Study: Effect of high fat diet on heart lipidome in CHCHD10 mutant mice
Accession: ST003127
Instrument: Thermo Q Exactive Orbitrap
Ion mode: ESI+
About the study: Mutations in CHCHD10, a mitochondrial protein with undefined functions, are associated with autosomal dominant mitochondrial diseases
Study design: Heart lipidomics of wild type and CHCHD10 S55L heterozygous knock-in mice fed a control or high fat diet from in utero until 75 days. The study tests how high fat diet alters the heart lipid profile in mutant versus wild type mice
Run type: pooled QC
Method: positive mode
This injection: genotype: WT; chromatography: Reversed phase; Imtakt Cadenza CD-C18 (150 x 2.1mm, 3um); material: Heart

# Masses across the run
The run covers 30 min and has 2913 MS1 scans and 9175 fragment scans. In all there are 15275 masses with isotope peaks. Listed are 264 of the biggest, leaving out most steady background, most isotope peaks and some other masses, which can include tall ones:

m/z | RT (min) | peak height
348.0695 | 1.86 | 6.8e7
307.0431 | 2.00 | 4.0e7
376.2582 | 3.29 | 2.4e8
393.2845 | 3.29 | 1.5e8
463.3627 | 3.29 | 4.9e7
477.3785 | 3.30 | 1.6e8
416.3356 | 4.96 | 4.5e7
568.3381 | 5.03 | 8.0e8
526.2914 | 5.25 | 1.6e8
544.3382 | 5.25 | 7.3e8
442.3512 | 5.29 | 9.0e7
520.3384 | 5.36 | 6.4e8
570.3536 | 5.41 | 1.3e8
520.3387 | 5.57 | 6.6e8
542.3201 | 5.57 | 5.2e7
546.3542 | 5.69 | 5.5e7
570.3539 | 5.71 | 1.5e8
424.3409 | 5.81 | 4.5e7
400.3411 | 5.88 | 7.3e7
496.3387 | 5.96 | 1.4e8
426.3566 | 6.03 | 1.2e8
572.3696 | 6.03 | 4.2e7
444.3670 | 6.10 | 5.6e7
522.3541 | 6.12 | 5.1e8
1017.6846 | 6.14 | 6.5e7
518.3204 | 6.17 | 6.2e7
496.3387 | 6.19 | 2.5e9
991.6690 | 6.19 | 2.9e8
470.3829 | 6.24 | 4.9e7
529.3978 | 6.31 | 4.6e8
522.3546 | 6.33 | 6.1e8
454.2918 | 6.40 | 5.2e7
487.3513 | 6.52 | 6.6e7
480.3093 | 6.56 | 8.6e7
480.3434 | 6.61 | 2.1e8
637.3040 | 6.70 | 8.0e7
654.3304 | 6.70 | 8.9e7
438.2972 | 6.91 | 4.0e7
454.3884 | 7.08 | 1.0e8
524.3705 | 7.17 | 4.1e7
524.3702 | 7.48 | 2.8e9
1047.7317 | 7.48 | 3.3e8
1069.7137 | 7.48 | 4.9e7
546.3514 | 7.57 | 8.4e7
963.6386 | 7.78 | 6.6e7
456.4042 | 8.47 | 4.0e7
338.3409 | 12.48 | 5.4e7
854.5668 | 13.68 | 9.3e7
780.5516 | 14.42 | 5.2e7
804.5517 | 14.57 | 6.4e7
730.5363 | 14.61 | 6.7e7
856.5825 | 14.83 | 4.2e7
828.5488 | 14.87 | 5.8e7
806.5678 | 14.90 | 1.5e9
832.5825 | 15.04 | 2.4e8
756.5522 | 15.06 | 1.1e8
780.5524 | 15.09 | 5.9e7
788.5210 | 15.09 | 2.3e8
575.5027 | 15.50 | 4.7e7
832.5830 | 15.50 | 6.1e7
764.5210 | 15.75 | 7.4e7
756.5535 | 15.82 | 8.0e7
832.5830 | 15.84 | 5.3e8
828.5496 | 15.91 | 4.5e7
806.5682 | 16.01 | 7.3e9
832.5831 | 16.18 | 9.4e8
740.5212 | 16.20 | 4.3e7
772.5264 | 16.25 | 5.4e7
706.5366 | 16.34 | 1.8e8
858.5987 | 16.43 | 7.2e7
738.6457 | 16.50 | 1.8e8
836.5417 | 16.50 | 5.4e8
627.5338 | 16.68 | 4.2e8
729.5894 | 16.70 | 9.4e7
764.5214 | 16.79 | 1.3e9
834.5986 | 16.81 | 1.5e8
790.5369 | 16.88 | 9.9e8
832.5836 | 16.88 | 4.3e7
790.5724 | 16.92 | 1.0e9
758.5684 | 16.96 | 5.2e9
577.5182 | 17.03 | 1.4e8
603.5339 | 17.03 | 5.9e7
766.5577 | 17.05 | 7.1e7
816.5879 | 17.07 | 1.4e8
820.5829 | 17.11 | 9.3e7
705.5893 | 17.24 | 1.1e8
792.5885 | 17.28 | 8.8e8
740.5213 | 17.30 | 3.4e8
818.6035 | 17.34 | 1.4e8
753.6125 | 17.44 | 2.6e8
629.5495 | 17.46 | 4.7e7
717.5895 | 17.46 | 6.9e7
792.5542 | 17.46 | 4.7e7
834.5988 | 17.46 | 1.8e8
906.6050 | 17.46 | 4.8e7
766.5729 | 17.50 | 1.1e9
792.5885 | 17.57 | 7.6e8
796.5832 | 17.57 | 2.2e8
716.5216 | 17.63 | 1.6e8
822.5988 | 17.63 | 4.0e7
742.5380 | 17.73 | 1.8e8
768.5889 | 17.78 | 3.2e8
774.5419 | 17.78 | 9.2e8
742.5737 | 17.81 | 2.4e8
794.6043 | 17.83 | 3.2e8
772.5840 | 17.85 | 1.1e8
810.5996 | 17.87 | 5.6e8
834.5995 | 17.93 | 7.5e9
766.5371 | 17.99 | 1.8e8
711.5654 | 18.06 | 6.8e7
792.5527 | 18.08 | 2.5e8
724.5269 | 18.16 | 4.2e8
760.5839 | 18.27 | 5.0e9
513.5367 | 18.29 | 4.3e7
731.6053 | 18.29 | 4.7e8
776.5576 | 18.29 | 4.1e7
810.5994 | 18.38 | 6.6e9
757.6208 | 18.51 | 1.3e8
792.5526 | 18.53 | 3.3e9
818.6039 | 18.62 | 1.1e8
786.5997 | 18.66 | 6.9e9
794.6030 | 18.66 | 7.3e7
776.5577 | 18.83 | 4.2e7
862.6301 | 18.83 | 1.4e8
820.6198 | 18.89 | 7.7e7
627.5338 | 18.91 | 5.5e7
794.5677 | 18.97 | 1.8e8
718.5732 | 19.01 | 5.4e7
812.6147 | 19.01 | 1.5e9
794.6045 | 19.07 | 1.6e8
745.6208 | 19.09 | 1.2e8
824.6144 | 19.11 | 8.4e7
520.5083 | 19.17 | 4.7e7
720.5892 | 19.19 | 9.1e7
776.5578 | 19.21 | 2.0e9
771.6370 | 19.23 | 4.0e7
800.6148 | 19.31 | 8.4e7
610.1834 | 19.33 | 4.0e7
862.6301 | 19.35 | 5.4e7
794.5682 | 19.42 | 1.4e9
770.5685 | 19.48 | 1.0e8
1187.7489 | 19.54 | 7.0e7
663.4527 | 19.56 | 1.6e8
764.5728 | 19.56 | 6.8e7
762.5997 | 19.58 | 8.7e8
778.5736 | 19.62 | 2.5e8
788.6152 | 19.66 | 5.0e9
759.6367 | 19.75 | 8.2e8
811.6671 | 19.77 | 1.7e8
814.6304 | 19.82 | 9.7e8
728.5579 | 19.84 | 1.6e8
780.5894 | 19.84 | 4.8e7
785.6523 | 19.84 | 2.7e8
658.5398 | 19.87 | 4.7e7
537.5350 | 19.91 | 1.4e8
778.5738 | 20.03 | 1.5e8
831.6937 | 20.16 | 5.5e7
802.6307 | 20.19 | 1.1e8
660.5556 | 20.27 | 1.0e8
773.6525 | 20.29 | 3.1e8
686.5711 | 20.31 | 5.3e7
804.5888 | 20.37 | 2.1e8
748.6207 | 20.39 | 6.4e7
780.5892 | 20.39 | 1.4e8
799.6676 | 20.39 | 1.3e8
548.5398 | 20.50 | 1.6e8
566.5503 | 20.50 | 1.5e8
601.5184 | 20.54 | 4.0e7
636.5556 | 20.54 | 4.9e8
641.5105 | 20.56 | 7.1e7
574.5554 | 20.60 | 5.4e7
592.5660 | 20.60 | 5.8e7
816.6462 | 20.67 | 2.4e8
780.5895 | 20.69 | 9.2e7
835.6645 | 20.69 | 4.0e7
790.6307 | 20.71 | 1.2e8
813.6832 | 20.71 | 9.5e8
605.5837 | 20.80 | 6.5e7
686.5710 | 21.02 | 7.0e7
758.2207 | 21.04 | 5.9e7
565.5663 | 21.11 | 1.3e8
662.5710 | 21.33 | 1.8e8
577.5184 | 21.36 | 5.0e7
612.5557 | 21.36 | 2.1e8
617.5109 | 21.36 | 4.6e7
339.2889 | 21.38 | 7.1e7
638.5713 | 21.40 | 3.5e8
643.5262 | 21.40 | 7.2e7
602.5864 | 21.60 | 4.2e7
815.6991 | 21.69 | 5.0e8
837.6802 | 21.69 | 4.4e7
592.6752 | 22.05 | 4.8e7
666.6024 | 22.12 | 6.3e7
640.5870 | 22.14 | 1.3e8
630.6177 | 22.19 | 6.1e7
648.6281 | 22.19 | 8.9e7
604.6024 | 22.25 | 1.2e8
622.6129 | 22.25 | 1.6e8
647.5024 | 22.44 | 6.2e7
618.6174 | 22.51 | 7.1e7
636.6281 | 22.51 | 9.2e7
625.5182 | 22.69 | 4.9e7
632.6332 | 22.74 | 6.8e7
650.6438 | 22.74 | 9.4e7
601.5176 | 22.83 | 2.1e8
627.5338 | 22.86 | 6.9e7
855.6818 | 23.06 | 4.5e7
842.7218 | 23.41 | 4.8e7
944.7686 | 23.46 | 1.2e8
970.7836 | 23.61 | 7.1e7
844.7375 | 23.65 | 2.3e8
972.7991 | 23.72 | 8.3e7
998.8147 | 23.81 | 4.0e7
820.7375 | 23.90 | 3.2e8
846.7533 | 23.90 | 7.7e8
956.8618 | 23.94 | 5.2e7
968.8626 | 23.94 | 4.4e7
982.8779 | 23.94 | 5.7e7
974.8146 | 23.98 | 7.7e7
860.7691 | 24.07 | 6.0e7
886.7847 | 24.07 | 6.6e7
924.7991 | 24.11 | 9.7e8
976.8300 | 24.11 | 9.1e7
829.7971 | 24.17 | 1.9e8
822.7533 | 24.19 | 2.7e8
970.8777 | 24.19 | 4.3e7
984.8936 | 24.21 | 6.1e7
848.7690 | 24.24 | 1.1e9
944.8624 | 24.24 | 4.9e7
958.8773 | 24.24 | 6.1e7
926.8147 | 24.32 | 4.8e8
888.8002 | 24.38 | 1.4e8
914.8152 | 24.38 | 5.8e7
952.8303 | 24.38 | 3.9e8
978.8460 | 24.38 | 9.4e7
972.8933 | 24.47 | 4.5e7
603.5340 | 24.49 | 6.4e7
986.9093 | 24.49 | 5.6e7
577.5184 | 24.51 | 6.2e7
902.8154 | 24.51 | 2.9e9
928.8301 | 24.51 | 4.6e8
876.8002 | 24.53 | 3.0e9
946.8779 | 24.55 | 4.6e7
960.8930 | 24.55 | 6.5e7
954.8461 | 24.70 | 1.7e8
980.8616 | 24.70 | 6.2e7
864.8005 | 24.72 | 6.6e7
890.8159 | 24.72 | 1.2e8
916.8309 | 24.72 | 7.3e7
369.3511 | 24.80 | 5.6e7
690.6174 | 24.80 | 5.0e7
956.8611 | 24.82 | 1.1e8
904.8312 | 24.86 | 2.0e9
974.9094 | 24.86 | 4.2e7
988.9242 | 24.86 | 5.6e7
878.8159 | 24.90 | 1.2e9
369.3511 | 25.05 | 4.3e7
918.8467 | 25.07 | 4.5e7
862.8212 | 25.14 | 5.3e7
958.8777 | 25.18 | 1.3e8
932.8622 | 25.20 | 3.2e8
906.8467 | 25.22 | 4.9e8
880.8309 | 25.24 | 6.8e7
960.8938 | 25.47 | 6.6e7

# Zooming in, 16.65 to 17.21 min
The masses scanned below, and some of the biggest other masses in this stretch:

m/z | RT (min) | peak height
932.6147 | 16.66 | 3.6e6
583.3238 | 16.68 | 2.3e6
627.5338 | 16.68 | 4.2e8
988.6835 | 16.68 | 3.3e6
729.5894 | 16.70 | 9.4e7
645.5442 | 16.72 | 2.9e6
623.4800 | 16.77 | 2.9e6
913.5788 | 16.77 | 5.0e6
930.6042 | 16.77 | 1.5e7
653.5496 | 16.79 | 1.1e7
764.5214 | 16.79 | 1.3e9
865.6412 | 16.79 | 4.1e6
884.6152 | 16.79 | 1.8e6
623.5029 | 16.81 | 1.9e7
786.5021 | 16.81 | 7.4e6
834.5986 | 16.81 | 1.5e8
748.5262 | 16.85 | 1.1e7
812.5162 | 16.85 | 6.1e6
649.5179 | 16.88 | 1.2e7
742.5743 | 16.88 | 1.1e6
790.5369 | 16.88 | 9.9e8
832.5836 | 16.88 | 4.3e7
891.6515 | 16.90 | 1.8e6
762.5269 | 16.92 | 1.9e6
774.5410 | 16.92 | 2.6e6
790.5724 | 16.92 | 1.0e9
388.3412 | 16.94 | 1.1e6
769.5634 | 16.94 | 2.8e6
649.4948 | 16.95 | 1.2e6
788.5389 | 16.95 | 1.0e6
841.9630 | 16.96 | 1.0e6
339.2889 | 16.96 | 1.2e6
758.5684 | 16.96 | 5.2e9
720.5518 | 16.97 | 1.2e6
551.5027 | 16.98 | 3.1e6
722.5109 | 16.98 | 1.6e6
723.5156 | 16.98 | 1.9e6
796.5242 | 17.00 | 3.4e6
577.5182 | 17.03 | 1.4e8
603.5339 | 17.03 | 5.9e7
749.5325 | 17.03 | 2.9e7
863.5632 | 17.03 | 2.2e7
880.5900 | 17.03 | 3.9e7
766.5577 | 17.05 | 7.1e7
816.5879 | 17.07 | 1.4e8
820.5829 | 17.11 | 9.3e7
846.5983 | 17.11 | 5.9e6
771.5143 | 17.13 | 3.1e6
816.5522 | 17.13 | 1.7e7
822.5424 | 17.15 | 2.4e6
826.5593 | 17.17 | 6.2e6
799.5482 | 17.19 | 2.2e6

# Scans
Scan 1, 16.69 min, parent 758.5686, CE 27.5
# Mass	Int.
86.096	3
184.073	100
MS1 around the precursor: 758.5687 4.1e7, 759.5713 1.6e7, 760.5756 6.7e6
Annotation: Lipid PC 34:2 (C42H80NO8P, [M+H]+); chains and positions are not fixed.

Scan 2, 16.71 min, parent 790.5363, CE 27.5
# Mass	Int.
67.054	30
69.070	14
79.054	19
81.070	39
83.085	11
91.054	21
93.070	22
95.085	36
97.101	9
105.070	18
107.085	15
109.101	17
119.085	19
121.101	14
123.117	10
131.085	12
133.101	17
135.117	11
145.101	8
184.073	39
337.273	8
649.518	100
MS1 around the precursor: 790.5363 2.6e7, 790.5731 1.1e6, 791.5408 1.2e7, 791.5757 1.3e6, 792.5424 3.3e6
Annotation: Ion formula C45H77NO8P+; adduct and structure open. Likely class: Glycerophospholipids.
Peak formulas, by exact mass:
- 649.518 C43H69O4+
- 337.273 C21H37O3+
- 145.101 C11H13+
- 135.117 C10H15+
- 133.101 C10H13+
- 131.085 C10H11+
- 123.117 C9H15+
- 121.101 C9H13+
- 119.085 C9H11+
- 109.101 C8H13+
- 107.085 C8H11+
- 105.070 C8H9+
- 97.101 C7H13+
- 95.085 C7H11+
- 93.070 C7H9+
- 91.054 C7H7+
- 83.085 C6H11+
- 81.070 C6H9+
- 79.054 C6H7+
- 69.070 C5H9+
- 67.054 C5H7+

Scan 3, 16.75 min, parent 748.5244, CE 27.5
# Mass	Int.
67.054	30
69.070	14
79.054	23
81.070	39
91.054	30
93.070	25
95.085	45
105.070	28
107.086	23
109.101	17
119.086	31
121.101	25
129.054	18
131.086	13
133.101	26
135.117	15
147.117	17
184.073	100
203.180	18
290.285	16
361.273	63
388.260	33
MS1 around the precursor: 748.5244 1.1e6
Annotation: Ion formula C43H75NO7P+; adduct and structure open. Likely class: Glycerophospholipids.
Peak formulas, by exact mass:
- 388.260 C20H39NO4P+
- 361.273 C23H37O3+
- 290.285 C20H36N+
- 203.180 C15H23+
- 147.117 C11H15+
- 135.117 C10H15+
- 133.101 C10H13+
- 131.086 C10H11+
- 129.054 C6H9O3+
- 121.101 C9H13+
- 119.086 C9H11+
- 109.101 C8H13+
- 107.086 C8H11+
- 105.070 C8H9+
- 95.085 C7H11+
- 93.070 C7H9+
- 91.054 C7H7+
- 81.070 C6H9+
- 79.054 C6H7+
- 69.070 C5H9+
- 67.054 C5H7+

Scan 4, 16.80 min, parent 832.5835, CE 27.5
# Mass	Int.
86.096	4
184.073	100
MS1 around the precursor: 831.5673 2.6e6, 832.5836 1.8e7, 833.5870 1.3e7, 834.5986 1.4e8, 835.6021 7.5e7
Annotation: Ion C48H83NO8P+, likely [M+H]+ of C48H82NO8P; structure open. Likely class: Glycerophospholipids.
Peak formulas, by exact mass:
- 86.096 C5H12N+

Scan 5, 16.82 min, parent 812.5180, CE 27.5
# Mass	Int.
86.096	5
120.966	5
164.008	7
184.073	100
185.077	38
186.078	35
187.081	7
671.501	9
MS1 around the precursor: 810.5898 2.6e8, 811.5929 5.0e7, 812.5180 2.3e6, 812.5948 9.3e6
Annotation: Ion formula C45H76NNaO8P+; adduct and structure open. Likely class: Glycerophospholipids. Another ion of the same compound would help confirm this.
Peak formulas, by exact mass:
- 164.008 C2H8NNaO4P+
- 86.096 C5H12N+

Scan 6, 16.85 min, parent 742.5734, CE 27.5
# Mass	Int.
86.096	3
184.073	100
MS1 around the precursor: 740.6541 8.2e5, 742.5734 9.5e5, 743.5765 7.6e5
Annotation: [M+H]+ of PC O-34:3, C42H80NO7P (rule-based lipid annotation). Only the total of carbons and double bonds is known.

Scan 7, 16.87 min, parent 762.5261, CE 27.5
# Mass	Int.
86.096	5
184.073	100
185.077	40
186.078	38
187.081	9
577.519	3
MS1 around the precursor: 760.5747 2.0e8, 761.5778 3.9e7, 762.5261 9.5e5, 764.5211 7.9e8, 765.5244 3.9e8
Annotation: Ion C40H77NO10P+, likely [M+H]+ of C40H76NO10P; structure open. Likely class: Glycerophospholipids.
Peak formulas, by exact mass:
- 86.096 C5H12N+

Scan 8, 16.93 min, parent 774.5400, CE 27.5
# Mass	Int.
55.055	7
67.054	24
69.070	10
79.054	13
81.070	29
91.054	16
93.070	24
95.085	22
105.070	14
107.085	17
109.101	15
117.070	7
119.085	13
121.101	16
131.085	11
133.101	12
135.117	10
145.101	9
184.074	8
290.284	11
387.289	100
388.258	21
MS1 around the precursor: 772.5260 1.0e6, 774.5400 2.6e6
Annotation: Ion formula C45H77NO7P+; adduct and structure open. Likely class: Glycerophospholipids.
Peak formulas, by exact mass:
- 387.289 C25H39O3+
- 290.284 C20H36N+
- 145.101 C11H13+
- 135.117 C10H15+
- 133.101 C10H13+
- 131.085 C10H11+
- 121.101 C9H13+
- 119.085 C9H11+
- 117.070 C9H9+
- 109.101 C8H13+
- 107.085 C8H11+
- 105.070 C8H9+
- 95.085 C7H11+
- 93.070 C7H9+
- 91.054 C7H7+
- 81.070 C6H9+
- 79.054 C6H7+
- 69.070 C5H9+
- 67.054 C5H7+
- 55.055 C4H7+

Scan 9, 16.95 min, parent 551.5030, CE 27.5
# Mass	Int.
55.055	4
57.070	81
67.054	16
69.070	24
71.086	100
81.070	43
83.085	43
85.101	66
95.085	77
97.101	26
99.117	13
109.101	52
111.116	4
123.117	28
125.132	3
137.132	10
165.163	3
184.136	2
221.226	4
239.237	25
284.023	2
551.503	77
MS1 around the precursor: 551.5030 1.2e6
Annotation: Ion formula C35H67O4+; adduct and structure open. Likely class: Glycerolipids.
Peak formulas, by exact mass:
- 551.503 precursor
- 239.237 C16H31O+
- 137.132 C10H17+
- 123.117 C9H15+
- 111.116 C8H15+
- 109.101 C8H13+
- 99.117 C7H15+
- 97.101 C7H13+
- 95.085 C7H11+
- 85.101 C6H13+
- 83.085 C6H11+
- 81.070 C6H9+
- 71.086 C5H11+
- 69.070 C5H9+
- 67.054 C5H7+
- 57.070 C4H9+
- 55.055 C4H7+

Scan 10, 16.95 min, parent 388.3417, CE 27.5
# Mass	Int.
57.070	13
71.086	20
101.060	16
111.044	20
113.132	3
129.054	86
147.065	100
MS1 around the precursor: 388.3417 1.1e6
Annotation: Ion formula C22H46NO4+; adduct and structure open. Likely class: Fatty Acyls.
Peak formulas, by exact mass:
- 147.065 C6H11O4+
- 129.054 C6H9O3+
- 111.044 C6H7O2+
- 101.060 C5H9O2+
- 71.086 C5H11+
- 57.070 C4H9+

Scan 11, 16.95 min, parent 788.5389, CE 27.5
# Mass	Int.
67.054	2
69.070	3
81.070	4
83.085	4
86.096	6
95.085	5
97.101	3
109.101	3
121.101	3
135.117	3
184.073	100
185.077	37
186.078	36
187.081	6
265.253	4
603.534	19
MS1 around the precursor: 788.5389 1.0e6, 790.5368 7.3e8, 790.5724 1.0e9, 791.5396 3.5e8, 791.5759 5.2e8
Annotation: Probably PS 36:2, C42H78NO10P, as [M+H]+.
Peak formulas, by exact mass:
- 603.534 C39H71O4+
- 265.253 C18H33O+
- 95.085 C7H11+
- 86.096 C5H12N+

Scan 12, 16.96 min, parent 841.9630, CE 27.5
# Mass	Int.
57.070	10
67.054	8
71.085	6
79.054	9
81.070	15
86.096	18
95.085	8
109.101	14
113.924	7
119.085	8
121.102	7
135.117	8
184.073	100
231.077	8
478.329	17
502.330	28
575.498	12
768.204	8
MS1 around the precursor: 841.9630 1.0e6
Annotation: Small ions: 135.117 C10H15+, 121.102 C9H13+, 119.085 C9H11+, 109.101 C8H13+, 95.085 C7H11+, 86.096 C5H12N+, 81.070 C6H9+, 79.054 C6H7+, 71.085 C5H11+, 67.054 C5H7+, 57.070 C4H9+. No formula scored well. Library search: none.

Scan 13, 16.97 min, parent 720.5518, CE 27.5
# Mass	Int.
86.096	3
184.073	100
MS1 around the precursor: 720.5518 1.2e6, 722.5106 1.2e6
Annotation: Ion formula C39H79NO8P+; adduct and structure open. Likely class: Glycerophospholipids.

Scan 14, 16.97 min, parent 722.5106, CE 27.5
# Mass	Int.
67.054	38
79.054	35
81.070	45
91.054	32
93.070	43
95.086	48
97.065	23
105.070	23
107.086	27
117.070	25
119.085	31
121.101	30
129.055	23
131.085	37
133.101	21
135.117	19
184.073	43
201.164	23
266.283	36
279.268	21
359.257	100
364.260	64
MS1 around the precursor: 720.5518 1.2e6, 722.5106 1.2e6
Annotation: Ion formula C41H73NO7P+; adduct and structure open. Likely class: Glycerophospholipids.
Peak formulas, by exact mass:
- 364.260 C18H39NO4P+
- 359.257 C23H35O3+
- 279.268 C19H35O+
- 266.283 C18H36N+
- 201.164 C15H21+
- 135.117 C10H15+
- 133.101 C10H13+
- 131.085 C10H11+
- 129.055 C6H9O3+
- 121.101 C9H13+
- 119.085 C9H11+
- 117.070 C9H9+
- 107.086 C8H11+
- 105.070 C8H9+
- 97.065 C6H9O+
- 95.086 C7H11+
- 93.070 C7H9+
- 91.054 C7H7+
- 81.070 C6H9+
- 79.054 C6H7+
- 67.054 C5H7+

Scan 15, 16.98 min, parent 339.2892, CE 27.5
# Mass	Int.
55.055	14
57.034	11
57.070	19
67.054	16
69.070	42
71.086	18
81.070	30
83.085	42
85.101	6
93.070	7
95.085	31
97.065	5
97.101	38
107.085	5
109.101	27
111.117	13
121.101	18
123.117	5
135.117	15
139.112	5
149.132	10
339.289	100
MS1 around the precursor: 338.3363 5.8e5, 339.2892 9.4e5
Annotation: Ion formula C21H39O3+; adduct and structure open. Likely class: Glycerolipids. May be an in-source fragment.
Peak formulas, by exact mass:
- 339.289 precursor
- 149.132 C11H17+
- 139.112 C9H15O+
- 135.117 C10H15+
- 123.117 C9H15+
- 121.101 C9H13+
- 111.117 C8H15+
- 109.101 C8H13+
- 107.085 C8H11+
- 97.101 C7H13+
- 97.065 C6H9O+
- 95.085 C7H11+
- 93.070 C7H9+
- 85.101 C6H13+
- 83.085 C6H11+
- 81.070 C6H9+
- 71.086 C5H11+
- 69.070 C5H9+
- 67.054 C5H7+
- 57.070 C4H9+
- 57.034 C3H5O+
- 55.055 C4H7+

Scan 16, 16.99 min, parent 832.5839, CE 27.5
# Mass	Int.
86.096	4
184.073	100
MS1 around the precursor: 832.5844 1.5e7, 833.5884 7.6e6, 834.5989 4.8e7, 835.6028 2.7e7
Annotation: Ion C48H83NO8P+, likely [M+H]+ of C48H82NO8P; structure open. Likely class: Glycerophospholipids.

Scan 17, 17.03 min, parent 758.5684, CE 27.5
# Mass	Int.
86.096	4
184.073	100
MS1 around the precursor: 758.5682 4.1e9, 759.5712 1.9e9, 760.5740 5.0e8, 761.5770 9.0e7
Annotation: Lipid PC 34:2 (C42H80NO8P, [M+H]+); chains and positions are not fixed.

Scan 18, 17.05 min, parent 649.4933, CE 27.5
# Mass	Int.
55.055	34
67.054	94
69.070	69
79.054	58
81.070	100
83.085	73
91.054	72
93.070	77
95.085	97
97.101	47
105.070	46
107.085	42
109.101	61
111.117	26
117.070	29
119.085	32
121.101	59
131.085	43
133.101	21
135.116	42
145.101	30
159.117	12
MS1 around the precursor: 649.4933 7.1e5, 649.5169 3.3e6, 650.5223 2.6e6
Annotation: Small ions: 159.117 C12H15+, 145.101 C11H13+, 135.116 C10H15+, 133.101 C10H13+, 131.085 C10H11+, 121.101 C9H13+, 119.085 C9H11+, 117.070 C9H9+, 111.117 C8H15+, 109.101 C8H13+, 107.085 C8H11+, 105.070 C8H9+, 97.101 C7H13+, 95.085 C7H11+, 93.070 C7H9+, 91.054 C7H7+, 83.085 C6H11+, 81.070 C6H9+, 79.054 C6H7+, 69.070 C5H9+, 67.054 C5H7+, 55.055 C4H7+. Formula candidates: C41H65N2O4+ 0.43. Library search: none. The spectrum may be mixed.

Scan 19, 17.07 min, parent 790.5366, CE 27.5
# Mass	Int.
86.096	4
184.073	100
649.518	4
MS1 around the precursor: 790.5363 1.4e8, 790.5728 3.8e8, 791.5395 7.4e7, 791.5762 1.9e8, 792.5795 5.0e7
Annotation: Ion formula probably C45H77NO8P+.
Peak formulas, by exact mass:
- 649.518 C43H69O4+
- 86.096 C5H12N+

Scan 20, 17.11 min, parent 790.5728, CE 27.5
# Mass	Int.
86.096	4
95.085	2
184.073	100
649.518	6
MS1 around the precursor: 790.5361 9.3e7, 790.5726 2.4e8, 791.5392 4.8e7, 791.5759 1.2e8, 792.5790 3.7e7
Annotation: Level 3: PC O-38:7 | C46H80NO7P | [M+H]+.
Peak formulas, by exact mass:
- 86.096 C5H12N+

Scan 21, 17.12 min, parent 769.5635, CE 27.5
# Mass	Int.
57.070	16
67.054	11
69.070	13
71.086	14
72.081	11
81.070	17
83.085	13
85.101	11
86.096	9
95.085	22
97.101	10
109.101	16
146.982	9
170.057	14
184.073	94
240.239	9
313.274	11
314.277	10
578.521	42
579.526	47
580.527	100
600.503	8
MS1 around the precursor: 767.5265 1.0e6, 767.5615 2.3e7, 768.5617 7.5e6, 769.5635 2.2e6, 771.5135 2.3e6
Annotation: Small ions: 109.101 C8H13+, 97.101 C7H13+, 95.085 C7H11+, 86.096 C5H12N+, 85.101 C6H13+, 83.085 C6H11+, 81.070 C6H9+, 72.081 C4H10N+, 71.086 C5H11+, 69.070 C5H9+, 67.054 C5H7+, 57.070 C4H9+. No formula scored well. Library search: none.

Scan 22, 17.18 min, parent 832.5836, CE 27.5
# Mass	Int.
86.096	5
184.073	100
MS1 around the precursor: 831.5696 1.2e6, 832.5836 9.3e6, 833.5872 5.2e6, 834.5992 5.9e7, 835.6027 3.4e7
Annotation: Ion C48H83NO8P+, likely [M+H]+ of C48H82NO8P; structure open. Likely class: Glycerophospholipids.
Peak formulas, by exact mass:
- 86.096 C5H12N+

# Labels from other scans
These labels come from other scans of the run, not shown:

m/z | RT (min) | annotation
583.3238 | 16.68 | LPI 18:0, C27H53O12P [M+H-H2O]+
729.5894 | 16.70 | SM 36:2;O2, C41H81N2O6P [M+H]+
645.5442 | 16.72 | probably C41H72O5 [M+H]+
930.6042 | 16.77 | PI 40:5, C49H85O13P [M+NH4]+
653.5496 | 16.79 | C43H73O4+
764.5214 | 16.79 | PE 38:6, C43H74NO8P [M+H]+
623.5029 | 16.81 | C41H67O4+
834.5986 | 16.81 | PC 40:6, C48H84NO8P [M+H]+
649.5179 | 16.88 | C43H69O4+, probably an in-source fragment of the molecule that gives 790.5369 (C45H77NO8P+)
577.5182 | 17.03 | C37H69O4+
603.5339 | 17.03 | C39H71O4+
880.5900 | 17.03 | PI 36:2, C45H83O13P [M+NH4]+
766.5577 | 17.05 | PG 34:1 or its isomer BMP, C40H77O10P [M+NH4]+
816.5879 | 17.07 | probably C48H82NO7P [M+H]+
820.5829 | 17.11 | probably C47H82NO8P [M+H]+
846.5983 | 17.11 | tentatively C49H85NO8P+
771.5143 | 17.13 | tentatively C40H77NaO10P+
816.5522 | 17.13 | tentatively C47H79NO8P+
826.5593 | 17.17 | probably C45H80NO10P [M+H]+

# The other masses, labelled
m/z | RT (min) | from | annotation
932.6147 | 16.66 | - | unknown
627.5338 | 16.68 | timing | probably [M+H-H2O]+ of the molecule that gives 645.5442 (C41H72O5)
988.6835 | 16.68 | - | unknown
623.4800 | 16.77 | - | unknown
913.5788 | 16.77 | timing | probably [M+H]+ of the molecule that gives 930.6042 (PI 40:5)
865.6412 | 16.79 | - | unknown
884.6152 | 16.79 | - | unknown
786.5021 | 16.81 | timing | probably [M+Na]+ of the molecule that gives 764.5214 (PE 38:6)
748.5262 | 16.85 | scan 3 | C43H75NO7P+
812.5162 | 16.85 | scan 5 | probably C45H76NNaO8P+
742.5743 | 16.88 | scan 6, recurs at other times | PC O-34:3, C42H80NO7P [M+H]+ (perhaps background, or a peak's tail)
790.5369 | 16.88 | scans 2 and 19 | C45H77NO8P+
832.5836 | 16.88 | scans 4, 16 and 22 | probably C48H82NO8P [M+H]+
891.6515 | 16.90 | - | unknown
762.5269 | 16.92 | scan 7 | probably C40H76NO10P [M+H]+
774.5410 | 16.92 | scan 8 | C45H77NO7P+
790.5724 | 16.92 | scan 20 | PC O-38:7, C46H80NO7P [M+H]+
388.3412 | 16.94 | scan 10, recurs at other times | C22H46NO4+ (perhaps background, or a peak's tail)
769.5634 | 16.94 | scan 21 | unknown
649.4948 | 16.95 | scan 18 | unknown
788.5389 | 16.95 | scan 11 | likely PS 36:2, C42H78NO10P [M+H]+
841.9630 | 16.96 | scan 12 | unknown
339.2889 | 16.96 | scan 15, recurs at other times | C21H39O3+ (perhaps background, or a peak's tail)
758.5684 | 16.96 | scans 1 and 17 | PC 34:2, C42H80NO8P [M+H]+
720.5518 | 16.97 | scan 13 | C39H79NO8P+
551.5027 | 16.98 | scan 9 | C35H67O4+
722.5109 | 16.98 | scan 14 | C41H73NO7P+
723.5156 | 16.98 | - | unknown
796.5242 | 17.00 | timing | probably [M+K]+ of the molecule that gives 758.5684 (PC 34:2)
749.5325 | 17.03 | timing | probably [M+H]+ of the molecule that gives 766.5577 (PG 34:1 or its isomer BMP)
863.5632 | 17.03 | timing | probably [M+H]+ of the molecule that gives 880.5900 (PI 36:2)
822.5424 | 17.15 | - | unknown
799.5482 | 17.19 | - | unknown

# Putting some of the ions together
- At 16.72 min, 2 masses probably come from one molecule, C41H72O5: 645.5442 [M+H]+ and 627.5338 [M+H-H2O]+.
- At 16.77 min, 2 masses probably come from one molecule, PI 40:5 (C49H85O13P): 930.6042 [M+NH4]+ and 913.5788 [M+H]+.
- At 16.79 min, 2 masses probably come from one molecule, PE 38:6 (C43H74NO8P): 764.5214 [M+H]+ and 786.5021 [M+Na]+.
- At 16.96 min, 2 masses probably come from one molecule, PC 34:2 (C42H80NO8P): 758.5684 [M+H]+ and 796.5242 [M+K]+.
- At 17.03 min, 2 masses probably come from one molecule, PI 36:2 (C45H83O13P): 880.5900 [M+NH4]+ and 863.5632 [M+H]+.
- At 17.05 min, 2 masses probably come from one molecule, PG 34:1 or its isomer BMP (C40H77O10P): 766.5577 [M+NH4]+ and 749.5325 [M+H]+.